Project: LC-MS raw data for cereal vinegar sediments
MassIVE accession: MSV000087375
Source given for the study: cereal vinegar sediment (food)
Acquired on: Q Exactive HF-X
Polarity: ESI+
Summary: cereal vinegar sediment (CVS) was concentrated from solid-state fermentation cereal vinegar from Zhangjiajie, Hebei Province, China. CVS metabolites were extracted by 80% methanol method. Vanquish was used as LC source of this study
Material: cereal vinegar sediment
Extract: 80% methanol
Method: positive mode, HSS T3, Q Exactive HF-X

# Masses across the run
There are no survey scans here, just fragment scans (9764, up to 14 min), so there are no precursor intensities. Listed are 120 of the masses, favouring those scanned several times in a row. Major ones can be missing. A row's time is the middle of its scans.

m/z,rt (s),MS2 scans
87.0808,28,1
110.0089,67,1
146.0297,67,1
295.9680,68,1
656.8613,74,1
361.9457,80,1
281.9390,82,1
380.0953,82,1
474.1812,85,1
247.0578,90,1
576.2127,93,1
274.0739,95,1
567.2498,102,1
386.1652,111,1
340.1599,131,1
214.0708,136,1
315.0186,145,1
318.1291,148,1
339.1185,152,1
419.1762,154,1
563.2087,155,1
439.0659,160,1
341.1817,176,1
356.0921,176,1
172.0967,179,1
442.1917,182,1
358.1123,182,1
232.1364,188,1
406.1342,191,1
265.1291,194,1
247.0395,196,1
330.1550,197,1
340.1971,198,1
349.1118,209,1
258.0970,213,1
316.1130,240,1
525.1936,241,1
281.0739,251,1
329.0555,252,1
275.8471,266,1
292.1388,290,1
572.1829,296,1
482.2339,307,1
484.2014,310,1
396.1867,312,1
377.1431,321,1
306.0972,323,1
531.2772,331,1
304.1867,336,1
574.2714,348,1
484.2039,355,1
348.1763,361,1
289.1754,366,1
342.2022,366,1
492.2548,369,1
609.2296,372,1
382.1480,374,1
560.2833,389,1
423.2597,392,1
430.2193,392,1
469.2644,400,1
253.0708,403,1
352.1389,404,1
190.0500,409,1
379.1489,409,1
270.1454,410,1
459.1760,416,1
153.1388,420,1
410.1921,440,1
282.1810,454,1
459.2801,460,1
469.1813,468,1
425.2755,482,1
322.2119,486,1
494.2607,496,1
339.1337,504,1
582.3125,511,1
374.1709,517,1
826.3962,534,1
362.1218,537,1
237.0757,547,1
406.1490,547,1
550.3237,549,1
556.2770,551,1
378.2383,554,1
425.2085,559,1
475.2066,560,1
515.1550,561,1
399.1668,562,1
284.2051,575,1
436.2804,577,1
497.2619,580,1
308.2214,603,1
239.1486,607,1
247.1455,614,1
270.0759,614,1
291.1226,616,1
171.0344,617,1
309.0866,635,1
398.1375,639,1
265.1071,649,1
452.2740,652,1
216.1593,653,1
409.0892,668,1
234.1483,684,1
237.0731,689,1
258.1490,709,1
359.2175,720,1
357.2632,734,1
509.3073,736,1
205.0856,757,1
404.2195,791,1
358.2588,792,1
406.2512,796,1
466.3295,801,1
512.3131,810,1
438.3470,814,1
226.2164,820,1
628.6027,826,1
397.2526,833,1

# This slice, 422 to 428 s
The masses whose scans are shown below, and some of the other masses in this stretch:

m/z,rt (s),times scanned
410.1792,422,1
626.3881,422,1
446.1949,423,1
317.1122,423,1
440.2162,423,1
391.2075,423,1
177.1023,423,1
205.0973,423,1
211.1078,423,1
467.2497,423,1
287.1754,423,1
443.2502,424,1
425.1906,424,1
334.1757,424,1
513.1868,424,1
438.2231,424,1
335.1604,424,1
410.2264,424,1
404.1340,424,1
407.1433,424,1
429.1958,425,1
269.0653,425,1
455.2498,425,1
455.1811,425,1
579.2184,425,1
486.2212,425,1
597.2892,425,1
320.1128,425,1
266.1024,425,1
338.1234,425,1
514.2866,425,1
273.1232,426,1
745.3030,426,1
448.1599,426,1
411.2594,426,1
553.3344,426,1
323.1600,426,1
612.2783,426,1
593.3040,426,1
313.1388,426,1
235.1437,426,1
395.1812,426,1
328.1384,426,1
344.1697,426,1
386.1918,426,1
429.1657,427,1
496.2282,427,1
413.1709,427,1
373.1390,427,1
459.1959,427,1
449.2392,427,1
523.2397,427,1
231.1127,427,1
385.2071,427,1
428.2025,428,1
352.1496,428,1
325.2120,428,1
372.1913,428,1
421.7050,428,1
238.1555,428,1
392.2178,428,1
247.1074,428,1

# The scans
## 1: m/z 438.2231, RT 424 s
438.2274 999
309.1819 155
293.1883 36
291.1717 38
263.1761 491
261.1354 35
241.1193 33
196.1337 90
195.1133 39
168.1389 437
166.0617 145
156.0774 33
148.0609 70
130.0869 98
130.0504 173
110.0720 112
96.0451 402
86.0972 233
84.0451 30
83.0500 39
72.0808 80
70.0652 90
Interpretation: Ion formula probably C21H32N3O7+.
Assigned peaks: 438.2274 C21H32N3O7+ (precursor); 309.1819 C16H25N2O4+; 293.1883 C16H25N2O3+; 291.1717 C16H23N2O3+; 263.1761 C15H23N2O2+; 261.1354 C12H21O6+; 241.1193 C11H17N2O4+; 196.1337 C11H18NO2+; 195.1133 C10H15N2O2+; 168.1389 C10H18NO+; 166.0617 C7H8N3O2+; 156.0774 C6H10N3O2+; 148.0609 C5H10NO4+; 130.0869 C6H12NO2+; 130.0504 C5H8NO3+; 110.0720 C5H8N3+; 96.0451 C5H6NO+; 86.0972 C5H12N+; 84.0451 C4H6NO+; 83.0500 C5H7O+; 72.0808 C4H10N+; 70.0652 C4H8N+

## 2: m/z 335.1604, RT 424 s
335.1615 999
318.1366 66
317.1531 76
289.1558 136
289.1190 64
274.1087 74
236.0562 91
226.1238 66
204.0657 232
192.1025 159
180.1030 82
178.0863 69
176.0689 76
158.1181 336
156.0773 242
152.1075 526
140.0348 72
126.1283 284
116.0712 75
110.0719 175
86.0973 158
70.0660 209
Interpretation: C17H23N2O5+; most likely C17H22N2O5 as [M+H]+. No structure assigned.
Assigned peaks: 335.1615 C17H23N2O5+ (precursor); 289.1558 C16H21N2O3+ loss of CH2O2; 289.1190 C15H17N2O4+ loss of C2H6O; 274.1087 C15H16NO4+ loss of C2H7NO; 236.0562 C11H10NO5+ loss of C6H13N; 226.1238 C15H16NO+; 204.0657 C11H10NO3+; 192.1025 C11H14NO2+; 180.1030 C10H14NO2+; 178.0863 C10H12NO2+; 158.1181 C8H16NO2+; 152.1075 C9H14NO+; 140.0348 C6H6NO3+; 126.1283 C8H16N+; 116.0712 C5H10NO2+; 86.0973 C5H12N+; 70.0660 C4H8N+

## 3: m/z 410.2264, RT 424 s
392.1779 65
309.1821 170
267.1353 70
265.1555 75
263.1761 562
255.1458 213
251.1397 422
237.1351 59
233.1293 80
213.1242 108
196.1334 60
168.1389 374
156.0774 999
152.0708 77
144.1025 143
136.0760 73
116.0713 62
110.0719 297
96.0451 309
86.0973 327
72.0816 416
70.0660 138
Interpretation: Small ions: 168.1389 C10H18NO+, 156.0774 C6H10N3O2+, 144.1025 C7H14NO2+, 136.0760 C8H10NO+, 116.0713 C5H10NO2+, 110.0719 C5H8N3+, 96.0451 C5H6NO+, 86.0973 C5H12N+, 72.0816 C4H10N+, 70.0660 C4H8N+. Often a marker: 110.0719 (histidine immonium), 86.0973 (leucine or isoleucine immonium); isomers are possible.

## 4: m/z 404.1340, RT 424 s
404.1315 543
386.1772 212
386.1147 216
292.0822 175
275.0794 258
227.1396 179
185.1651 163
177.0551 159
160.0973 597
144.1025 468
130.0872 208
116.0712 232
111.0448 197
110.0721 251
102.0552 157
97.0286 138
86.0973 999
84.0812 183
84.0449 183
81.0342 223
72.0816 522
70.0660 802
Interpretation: Small ions: 160.0973 C7H14NO3+, 144.1025 C7H14NO2+, 130.0872 C6H12NO2+, 116.0712 C5H10NO2+, 111.0448 C6H7O2+, 110.0721 C5H8N3+, 102.0552 C4H8NO2+, 97.0286 C5H5O2+, 86.0973 C5H12N+, 84.0812 C5H10N+, 84.0449 C4H6NO+, 81.0342 C5H5O+, 72.0816 C4H10N+, 70.0660 C4H8N+. Often a marker: 110.0721 (histidine immonium), 86.0973 (leucine or isoleucine immonium), 84.0812 (lysine or pipecolate immonium); isomers are possible.

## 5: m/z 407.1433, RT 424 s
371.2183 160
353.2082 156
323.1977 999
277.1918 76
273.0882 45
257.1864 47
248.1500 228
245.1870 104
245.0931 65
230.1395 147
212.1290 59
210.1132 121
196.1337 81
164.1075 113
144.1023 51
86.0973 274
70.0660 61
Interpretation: Small ions: 164.1075 C10H14NO+, 144.1023 C7H14NO2+, 86.0973 C5H12N+, 70.0660 C4H8N+. Often a marker: 86.0973 (leucine or isoleucine immonium); isomers are possible.

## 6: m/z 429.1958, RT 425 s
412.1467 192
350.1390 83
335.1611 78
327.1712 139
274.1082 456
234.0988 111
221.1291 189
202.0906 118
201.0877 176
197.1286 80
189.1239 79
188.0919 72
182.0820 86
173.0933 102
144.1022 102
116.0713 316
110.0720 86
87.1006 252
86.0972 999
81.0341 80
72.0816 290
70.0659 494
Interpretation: Small ions: 173.0933 C7H13N2O3+, 144.1022 C7H14NO2+, 116.0713 C5H10NO2+, 110.0720 C5H8N3+, 86.0972 C5H12N+, 81.0341 C5H5O+, 72.0816 C4H10N+, 70.0659 C4H8N+. Often a marker: 86.0972 (leucine or isoleucine immonium), 70.0659 (proline immonium); isomers are possible.

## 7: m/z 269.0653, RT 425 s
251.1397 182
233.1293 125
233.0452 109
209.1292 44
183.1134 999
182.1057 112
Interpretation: Ion formula probably C12H13O7+. This ion alone may not settle the call.

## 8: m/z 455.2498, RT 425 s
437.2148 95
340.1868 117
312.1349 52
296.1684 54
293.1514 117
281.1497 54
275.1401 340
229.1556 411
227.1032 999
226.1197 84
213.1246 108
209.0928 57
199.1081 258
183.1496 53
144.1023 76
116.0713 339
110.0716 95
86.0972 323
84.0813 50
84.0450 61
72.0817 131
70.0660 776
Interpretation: C21H35N4O7+; most likely C21H34N4O7 as [M+H]+. No structure assigned.
Assigned peaks: 293.1514 C15H21N2O4+; 275.1401 C15H19N2O3+; 229.1556 C11H21N2O3+; 227.1032 C10H15N2O4+; 226.1197 C10H16N3O3+; 213.1246 C10H17N2O3+; 209.0928 C10H13N2O3+; 199.1081 C9H15N2O3+; 183.1496 C10H19N2O+; 144.1023 C7H14NO2+; 116.0713 C5H10NO2+; 110.0716 C5H8N3+; 86.0972 C5H12N+; 84.0813 C5H10N+; 84.0450 C4H6NO+; 72.0817 C4H10N+; 70.0660 C4H8N+

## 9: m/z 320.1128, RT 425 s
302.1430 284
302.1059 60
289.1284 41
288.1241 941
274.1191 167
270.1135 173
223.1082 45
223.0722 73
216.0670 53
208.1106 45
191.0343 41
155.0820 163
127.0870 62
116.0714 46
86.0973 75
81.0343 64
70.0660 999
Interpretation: Ion formula probably C16H18NO6+.

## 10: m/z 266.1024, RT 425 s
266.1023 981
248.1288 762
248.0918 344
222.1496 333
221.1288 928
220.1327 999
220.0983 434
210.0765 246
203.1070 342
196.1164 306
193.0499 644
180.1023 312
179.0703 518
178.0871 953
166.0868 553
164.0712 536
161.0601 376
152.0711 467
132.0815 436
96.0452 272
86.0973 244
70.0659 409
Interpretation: Ion formula probably C13H16NO5+.
Assigned peaks: 266.1023 C13H16NO5+ (precursor); 220.0983 C12H14NO3+ loss of CH2O2; 210.0765 C10H12NO4+ loss of C3H4O; 193.0499 C10H9O4+ loss of C3H7NO; 180.1023 C10H14NO2+ loss of C3H2O3; 179.0703 C10H11O3+ loss of C3H5NO2; 178.0871 C10H12NO2+ loss of C3H4O3; 166.0868 C9H12NO2+; 164.0712 C9H10NO2+; 161.0601 C10H9O2+; 152.0711 C8H10NO2+; 132.0815 C9H10N+; 96.0452 C5H6NO+; 86.0973 C5H12N+; 70.0659 C4H8N+

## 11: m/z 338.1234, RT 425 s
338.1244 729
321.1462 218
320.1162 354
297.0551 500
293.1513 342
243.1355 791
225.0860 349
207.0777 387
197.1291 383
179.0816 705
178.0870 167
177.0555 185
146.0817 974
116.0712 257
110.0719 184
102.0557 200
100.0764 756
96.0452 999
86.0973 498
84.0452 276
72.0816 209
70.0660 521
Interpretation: Ion formula probably C16H20NO7+. A better scan would help confirm this.
Assigned peaks: 338.1244 C16H20NO7+ (precursor); 178.0870 C10H12NO2+; 177.0555 C10H9O3+; 146.0817 C6H12NO3+; 116.0712 C5H10NO2+; 102.0557 C4H8NO2+; 100.0764 C5H10NO+; 96.0452 C5H6NO+; 86.0973 C5H12N+; 84.0452 C4H6NO+; 72.0816 C4H10N+; 70.0660 C4H8N+

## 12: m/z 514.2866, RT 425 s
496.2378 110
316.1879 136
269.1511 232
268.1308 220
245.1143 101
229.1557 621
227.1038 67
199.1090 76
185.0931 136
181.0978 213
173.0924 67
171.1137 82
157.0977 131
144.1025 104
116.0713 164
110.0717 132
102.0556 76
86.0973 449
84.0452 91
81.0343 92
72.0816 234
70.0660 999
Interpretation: Ion formula probably C23H40N5O8+.
Assigned peaks: 316.1879 C14H26N3O5+; 269.1511 C13H21N2O4+; 268.1308 C12H18N3O4+; 245.1143 C10H17N2O5+; 229.1557 C11H21N2O3+; 227.1038 C10H15N2O4+; 199.1090 C9H15N2O3+; 185.0931 C8H13N2O3+; 181.0978 C9H13N2O2+; 173.0924 C7H13N2O3+; 171.1137 C8H15N2O2+; 157.0977 C7H13N2O2+; 144.1025 C7H14NO2+; 116.0713 C5H10NO2+; 110.0717 C5H8N3+; 102.0556 C4H8NO2+; 86.0973 C5H12N+; 84.0452 C4H6NO+; 81.0343 C5H5O+; 72.0816 C4H10N+; 70.0660 C4H8N+

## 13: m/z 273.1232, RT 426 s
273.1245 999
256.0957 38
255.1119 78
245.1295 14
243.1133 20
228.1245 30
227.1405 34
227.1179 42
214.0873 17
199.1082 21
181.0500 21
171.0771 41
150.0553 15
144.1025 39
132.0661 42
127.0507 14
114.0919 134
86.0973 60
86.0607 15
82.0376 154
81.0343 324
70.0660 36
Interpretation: Ion formula probably C15H17N2O3+.
Assigned peaks: 273.1245 C15H17N2O3+ (precursor); 245.1295 C14H17N2O2+ loss of CO; 243.1133 C14H15N2O2+ loss of CH2O; 214.0873 C13H12NO2+ loss of C2H5NO; 171.0771 C7H11N2O3+; 150.0553 C8H8NO2+; 132.0661 C5H10NO3+; 127.0507 C5H7N2O2+; 114.0919 C6H12NO+; 86.0973 C5H12N+; 86.0607 C4H8NO+; 81.0343 C5H5O+; 70.0660 C4H8N+

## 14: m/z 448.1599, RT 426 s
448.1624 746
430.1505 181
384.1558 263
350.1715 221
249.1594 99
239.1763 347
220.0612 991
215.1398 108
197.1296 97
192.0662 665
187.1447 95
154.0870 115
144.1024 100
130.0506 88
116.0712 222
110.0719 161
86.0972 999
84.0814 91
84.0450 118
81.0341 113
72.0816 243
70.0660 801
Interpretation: Losses from the precursor: H2O to 430.1505. Small ions: 154.0870 C8H12NO2+, 144.1024 C7H14NO2+, 130.0506 C5H8NO3+, 116.0712 C5H10NO2+, 110.0719 C5H8N3+, 86.0972 C5H12N+, 84.0814 C5H10N+, 84.0450 C4H6NO+, 81.0341 C5H5O+, 72.0816 C4H10N+, 70.0660 C4H8N+. Often a marker: 110.0719 (histidine immonium), 86.0972 (leucine or isoleucine immonium), 70.0660 (proline immonium); isomers are possible.

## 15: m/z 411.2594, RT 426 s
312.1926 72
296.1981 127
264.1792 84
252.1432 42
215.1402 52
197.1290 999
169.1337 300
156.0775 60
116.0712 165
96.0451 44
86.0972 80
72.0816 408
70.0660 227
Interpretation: C20H35N4O5+; most likely C20H34N4O5 as [M+H]+. No structure assigned.
Structure candidates for C20H34N4O5 [M+H]+, most likely first: CC(C)C(N)C(=O)N1CCCC1C(=O)NC(C(=O)N1CCCC1C(=O)O)C(C)C (in silico) (21%); Pro-Val-Val-Pro, CC(C)C(NC(=O)C1CCCN1)C(=O)NC(C(=O)N1CCCC1C(=O)O)C(C)C (4%); something else (75%)
Assigned peaks: 312.1926 C15H26N3O4+ loss of C5H9NO; 296.1981 C15H26N3O3+; 215.1402 C10H19N2O3+; 197.1290 C10H17N2O2+; 169.1337 C9H17N2O+; 156.0775 C6H10N3O2+; 116.0712 C5H10NO2+; 96.0451 C5H6NO+; 86.0972 C5H12N+; 72.0816 C4H10N+; 70.0660 C4H8N+

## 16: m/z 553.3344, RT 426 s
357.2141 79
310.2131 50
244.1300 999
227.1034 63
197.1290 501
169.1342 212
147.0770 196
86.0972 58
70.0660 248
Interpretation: C26H45N6O7+; most likely C26H44N6O7 as [M+H]+. No structure assigned. Class: Polypeptides.
Assigned peaks: 357.2141 C16H29N4O5+; 310.2131 C16H28N3O3+; 244.1300 C10H18N3O4+; 227.1034 C10H15N2O4+; 197.1290 C10H17N2O2+; 169.1342 C9H17N2O+; 147.0770 C5H11N2O3+; 86.0972 C5H12N+; 70.0660 C4H8N+

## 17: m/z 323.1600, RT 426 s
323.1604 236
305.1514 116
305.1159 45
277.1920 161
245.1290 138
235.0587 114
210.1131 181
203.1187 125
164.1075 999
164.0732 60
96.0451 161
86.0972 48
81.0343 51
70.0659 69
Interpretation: C16H23N2O5+; most likely C16H22N2O5 as [M+H]+. No structure assigned.
Assigned peaks: 323.1604 C16H23N2O5+ (precursor); 305.1514 C16H21N2O4+ loss of H2O; 245.1290 C14H17N2O2+ loss of C2H6O3; 210.1131 C11H16NO3+; 203.1187 C12H15N2O+; 164.1075 C10H14NO+; 96.0451 C5H6NO+; 86.0972 C5H12N+; 81.0343 C5H5O+; 70.0659 C4H8N+

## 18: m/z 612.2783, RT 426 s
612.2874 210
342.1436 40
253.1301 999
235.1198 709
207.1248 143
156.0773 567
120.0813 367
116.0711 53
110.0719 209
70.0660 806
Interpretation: C29H38N7O8+; most likely C29H37N7O8 as [M+H]+. No structure assigned.
Assigned peaks: 612.2874 C29H38N7O8+ (precursor); 235.1198 C11H15N4O2+; 207.1248 C10H15N4O+; 156.0773 C6H10N3O2+; 120.0813 C8H10N+; 116.0711 C5H10NO2+; 110.0719 C5H8N3+; 70.0660 C4H8N+

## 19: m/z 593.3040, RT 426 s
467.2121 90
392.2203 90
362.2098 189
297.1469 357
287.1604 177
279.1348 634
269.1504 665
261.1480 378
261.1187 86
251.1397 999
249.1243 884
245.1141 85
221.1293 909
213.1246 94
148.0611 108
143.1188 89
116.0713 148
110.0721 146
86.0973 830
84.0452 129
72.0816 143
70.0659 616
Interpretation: Small ions: 148.0611 C5H10NO4+, 143.1188 C7H15N2O+, 116.0713 C5H10NO2+, 110.0721 C5H8N3+, 86.0973 C5H12N+, 84.0452 C4H6NO+, 72.0816 C4H10N+, 70.0659 C4H8N+. Often a marker: 86.0973 (leucine or isoleucine immonium), 70.0659 (proline immonium); isomers are possible.

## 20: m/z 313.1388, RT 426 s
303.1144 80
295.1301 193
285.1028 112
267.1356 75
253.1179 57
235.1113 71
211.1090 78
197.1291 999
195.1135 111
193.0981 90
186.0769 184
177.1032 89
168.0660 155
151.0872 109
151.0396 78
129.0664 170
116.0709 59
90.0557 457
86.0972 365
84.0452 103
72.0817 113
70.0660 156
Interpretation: Ion formula probably C14H21N2O6+.
Assigned peaks: 295.1301 C14H19N2O5+ loss of H2O; 267.1356 C13H19N2O4+ loss of CH2O2; 211.1090 C10H15N2O3+; 197.1291 C10H17N2O2+; 195.1135 C10H15N2O2+; 193.0981 C10H13N2O2+; 186.0769 C8H12NO4+; 177.1032 C10H13N2O+; 168.0660 C8H10NO3+; 151.0872 C8H11N2O+; 151.0396 C8H7O3+; 129.0664 C5H9N2O2+; 116.0709 C5H10NO2+; 90.0557 C3H8NO2+; 86.0972 C5H12N+; 84.0452 C4H6NO+; 72.0817 C4H10N+; 70.0660 C4H8N+

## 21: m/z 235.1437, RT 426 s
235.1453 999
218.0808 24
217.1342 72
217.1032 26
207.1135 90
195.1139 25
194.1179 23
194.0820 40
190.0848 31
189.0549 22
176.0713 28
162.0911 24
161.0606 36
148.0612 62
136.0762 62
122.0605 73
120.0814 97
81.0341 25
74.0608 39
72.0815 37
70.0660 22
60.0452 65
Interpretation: Ion formula probably C13H19N2O2+.
Assigned peaks: 235.1453 C13H19N2O2+ (precursor); 217.1342 C13H17N2O+ loss of H2O; 207.1135 C11H15N2O2+ loss of C2H4; 195.1139 C10H15N2O2+ loss of C3H4; 194.1179 C11H16NO2+ loss of C2H3N; 176.0713 C10H10NO2+ loss of C3H9N; 162.0911 C10H12NO+ loss of C3H7NO; 161.0606 C10H9O2+ loss of C3H10N2; 136.0762 C8H10NO+ loss of C5H9NO; 122.0605 C7H8NO+; 120.0814 C8H10N+; 81.0341 C5H5O+; 74.0608 C3H8NO+; 72.0815 C4H10N+; 70.0660 C4H8N+; 60.0452 C2H6NO+

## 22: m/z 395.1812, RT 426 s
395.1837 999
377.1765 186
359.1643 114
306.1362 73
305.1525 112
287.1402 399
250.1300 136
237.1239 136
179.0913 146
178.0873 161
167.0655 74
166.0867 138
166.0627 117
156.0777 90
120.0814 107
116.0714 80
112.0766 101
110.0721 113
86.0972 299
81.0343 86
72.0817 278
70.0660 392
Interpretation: Small ions: 156.0777 C6H10N3O2+, 120.0814 C8H10N+, 116.0714 C5H10NO2+, 112.0766 C6H10NO+, 110.0721 C5H8N3+, 86.0972 C5H12N+, 81.0343 C5H5O+, 72.0817 C4H10N+, 70.0660 C4H8N+. Often a marker: 120.0814 (phenylalanine immonium), 110.0721 (histidine immonium), 86.0972 (leucine or isoleucine immonium); isomers are possible.

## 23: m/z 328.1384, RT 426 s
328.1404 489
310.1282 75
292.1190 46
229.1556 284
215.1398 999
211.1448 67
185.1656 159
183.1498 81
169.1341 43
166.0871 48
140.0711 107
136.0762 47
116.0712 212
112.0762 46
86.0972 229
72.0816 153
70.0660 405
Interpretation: Ion formula probably C15H22NO7+. This ion alone may not settle the call.

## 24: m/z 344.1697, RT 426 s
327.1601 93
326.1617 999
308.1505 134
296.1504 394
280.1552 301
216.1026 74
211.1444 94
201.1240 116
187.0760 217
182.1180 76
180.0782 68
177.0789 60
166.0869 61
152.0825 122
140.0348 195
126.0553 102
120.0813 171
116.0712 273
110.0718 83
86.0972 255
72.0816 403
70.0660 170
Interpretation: Ion formula probably C16H26NO7+. This ion alone may not settle the call.
Assigned peaks: 326.1617 C16H24NO6+ loss of H2O; 308.1505 C16H22NO5+ loss of 2 H2O; 296.1504 C15H22NO5+ loss of CH4O2; 280.1552 C15H22NO4+ loss of CH2O2 + H2O; 216.1026 C13H14NO2+; 187.0760 C12H11O2+; 182.1180 C10H16NO2+; 166.0869 C9H12NO2+; 140.0348 C6H6NO3+; 126.0553 C6H8NO2+; 120.0813 C8H10N+; 116.0712 C5H10NO2+; 86.0972 C5H12N+; 72.0816 C4H10N+; 70.0660 C4H8N+

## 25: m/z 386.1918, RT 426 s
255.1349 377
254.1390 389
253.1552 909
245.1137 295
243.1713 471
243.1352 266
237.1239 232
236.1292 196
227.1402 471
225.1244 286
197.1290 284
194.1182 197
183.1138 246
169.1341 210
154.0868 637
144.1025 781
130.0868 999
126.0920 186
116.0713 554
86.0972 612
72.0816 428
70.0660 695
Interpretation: C17H28N3O7+; most likely C17H27N3O7 as [M+H]+. No structure assigned.
Assigned peaks: 255.1349 C12H19N2O4+; 254.1390 C13H20NO4+; 253.1552 C13H21N2O3+; 245.1137 C10H17N2O5+; 243.1713 C12H23N2O3+; 243.1352 C11H19N2O4+; 237.1239 C12H17N2O3+; 236.1292 C13H18NO3+; 227.1402 C11H19N2O3+; 225.1244 C11H17N2O3+; 197.1290 C10H17N2O2+; 194.1182 C11H16NO2+; 183.1138 C9H15N2O2+; 169.1341 C9H17N2O+; 154.0868 C8H12NO2+; 144.1025 C7H14NO2+; 130.0868 C6H12NO2+; 126.0920 C7H12NO+; 116.0713 C5H10NO2+; 86.0972 C5H12N+; 72.0816 C4H10N+; 70.0660 C4H8N+

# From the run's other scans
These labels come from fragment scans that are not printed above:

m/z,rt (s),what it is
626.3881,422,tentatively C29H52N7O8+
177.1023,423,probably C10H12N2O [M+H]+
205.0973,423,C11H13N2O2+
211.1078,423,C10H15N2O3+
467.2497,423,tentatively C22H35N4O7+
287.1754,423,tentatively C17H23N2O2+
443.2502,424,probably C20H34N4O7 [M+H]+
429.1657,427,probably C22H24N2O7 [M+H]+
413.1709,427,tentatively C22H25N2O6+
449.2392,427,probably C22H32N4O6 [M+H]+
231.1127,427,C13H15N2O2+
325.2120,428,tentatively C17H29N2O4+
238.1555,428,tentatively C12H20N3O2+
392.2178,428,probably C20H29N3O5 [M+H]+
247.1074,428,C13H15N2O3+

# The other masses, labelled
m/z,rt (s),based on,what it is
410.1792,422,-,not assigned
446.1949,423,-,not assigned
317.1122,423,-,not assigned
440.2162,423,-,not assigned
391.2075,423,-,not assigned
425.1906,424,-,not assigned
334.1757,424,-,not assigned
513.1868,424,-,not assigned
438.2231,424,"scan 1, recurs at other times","tentatively C21H32N3O7+ (perhaps background, or a peak's tail)"
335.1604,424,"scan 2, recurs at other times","probably C17H22N2O5 [M+H]+ (perhaps background, or a peak's tail)"
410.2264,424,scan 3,not assigned
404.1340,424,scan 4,not assigned
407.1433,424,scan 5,not assigned
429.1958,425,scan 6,not assigned
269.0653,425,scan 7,tentatively C12H13O7+
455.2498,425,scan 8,probably C21H34N4O7 [M+H]+
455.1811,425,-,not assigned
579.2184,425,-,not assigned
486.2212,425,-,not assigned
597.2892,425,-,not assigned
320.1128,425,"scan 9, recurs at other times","tentatively C16H18NO6+ (perhaps background, or a peak's tail)"
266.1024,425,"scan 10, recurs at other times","tentatively C13H16NO5+ (perhaps background, or a peak's tail)"
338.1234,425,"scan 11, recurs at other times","tentatively C16H20NO7+ (perhaps background, or a peak's tail)"
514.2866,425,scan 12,tentatively C23H40N5O8+
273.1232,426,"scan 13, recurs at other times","tentatively C15H17N2O3+ (perhaps background, or a peak's tail)"
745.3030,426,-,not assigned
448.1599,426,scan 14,not assigned
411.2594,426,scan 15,probably C20H34N4O5 [M+H]+
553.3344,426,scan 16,probably C26H44N6O7 [M+H]+
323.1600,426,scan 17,probably C16H22N2O5 [M+H]+
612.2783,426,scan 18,probably C29H37N7O8 [M+H]+
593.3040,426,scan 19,not assigned
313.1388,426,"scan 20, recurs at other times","tentatively C14H21N2O6+ (perhaps background, or a peak's tail)"
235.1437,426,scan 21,tentatively C13H19N2O2+
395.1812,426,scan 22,not assigned
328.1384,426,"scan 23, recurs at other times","tentatively C15H22NO7+ (perhaps background, or a peak's tail)"
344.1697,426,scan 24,tentatively C16H26NO7+
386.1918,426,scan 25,probably C17H27N3O7 [M+H]+
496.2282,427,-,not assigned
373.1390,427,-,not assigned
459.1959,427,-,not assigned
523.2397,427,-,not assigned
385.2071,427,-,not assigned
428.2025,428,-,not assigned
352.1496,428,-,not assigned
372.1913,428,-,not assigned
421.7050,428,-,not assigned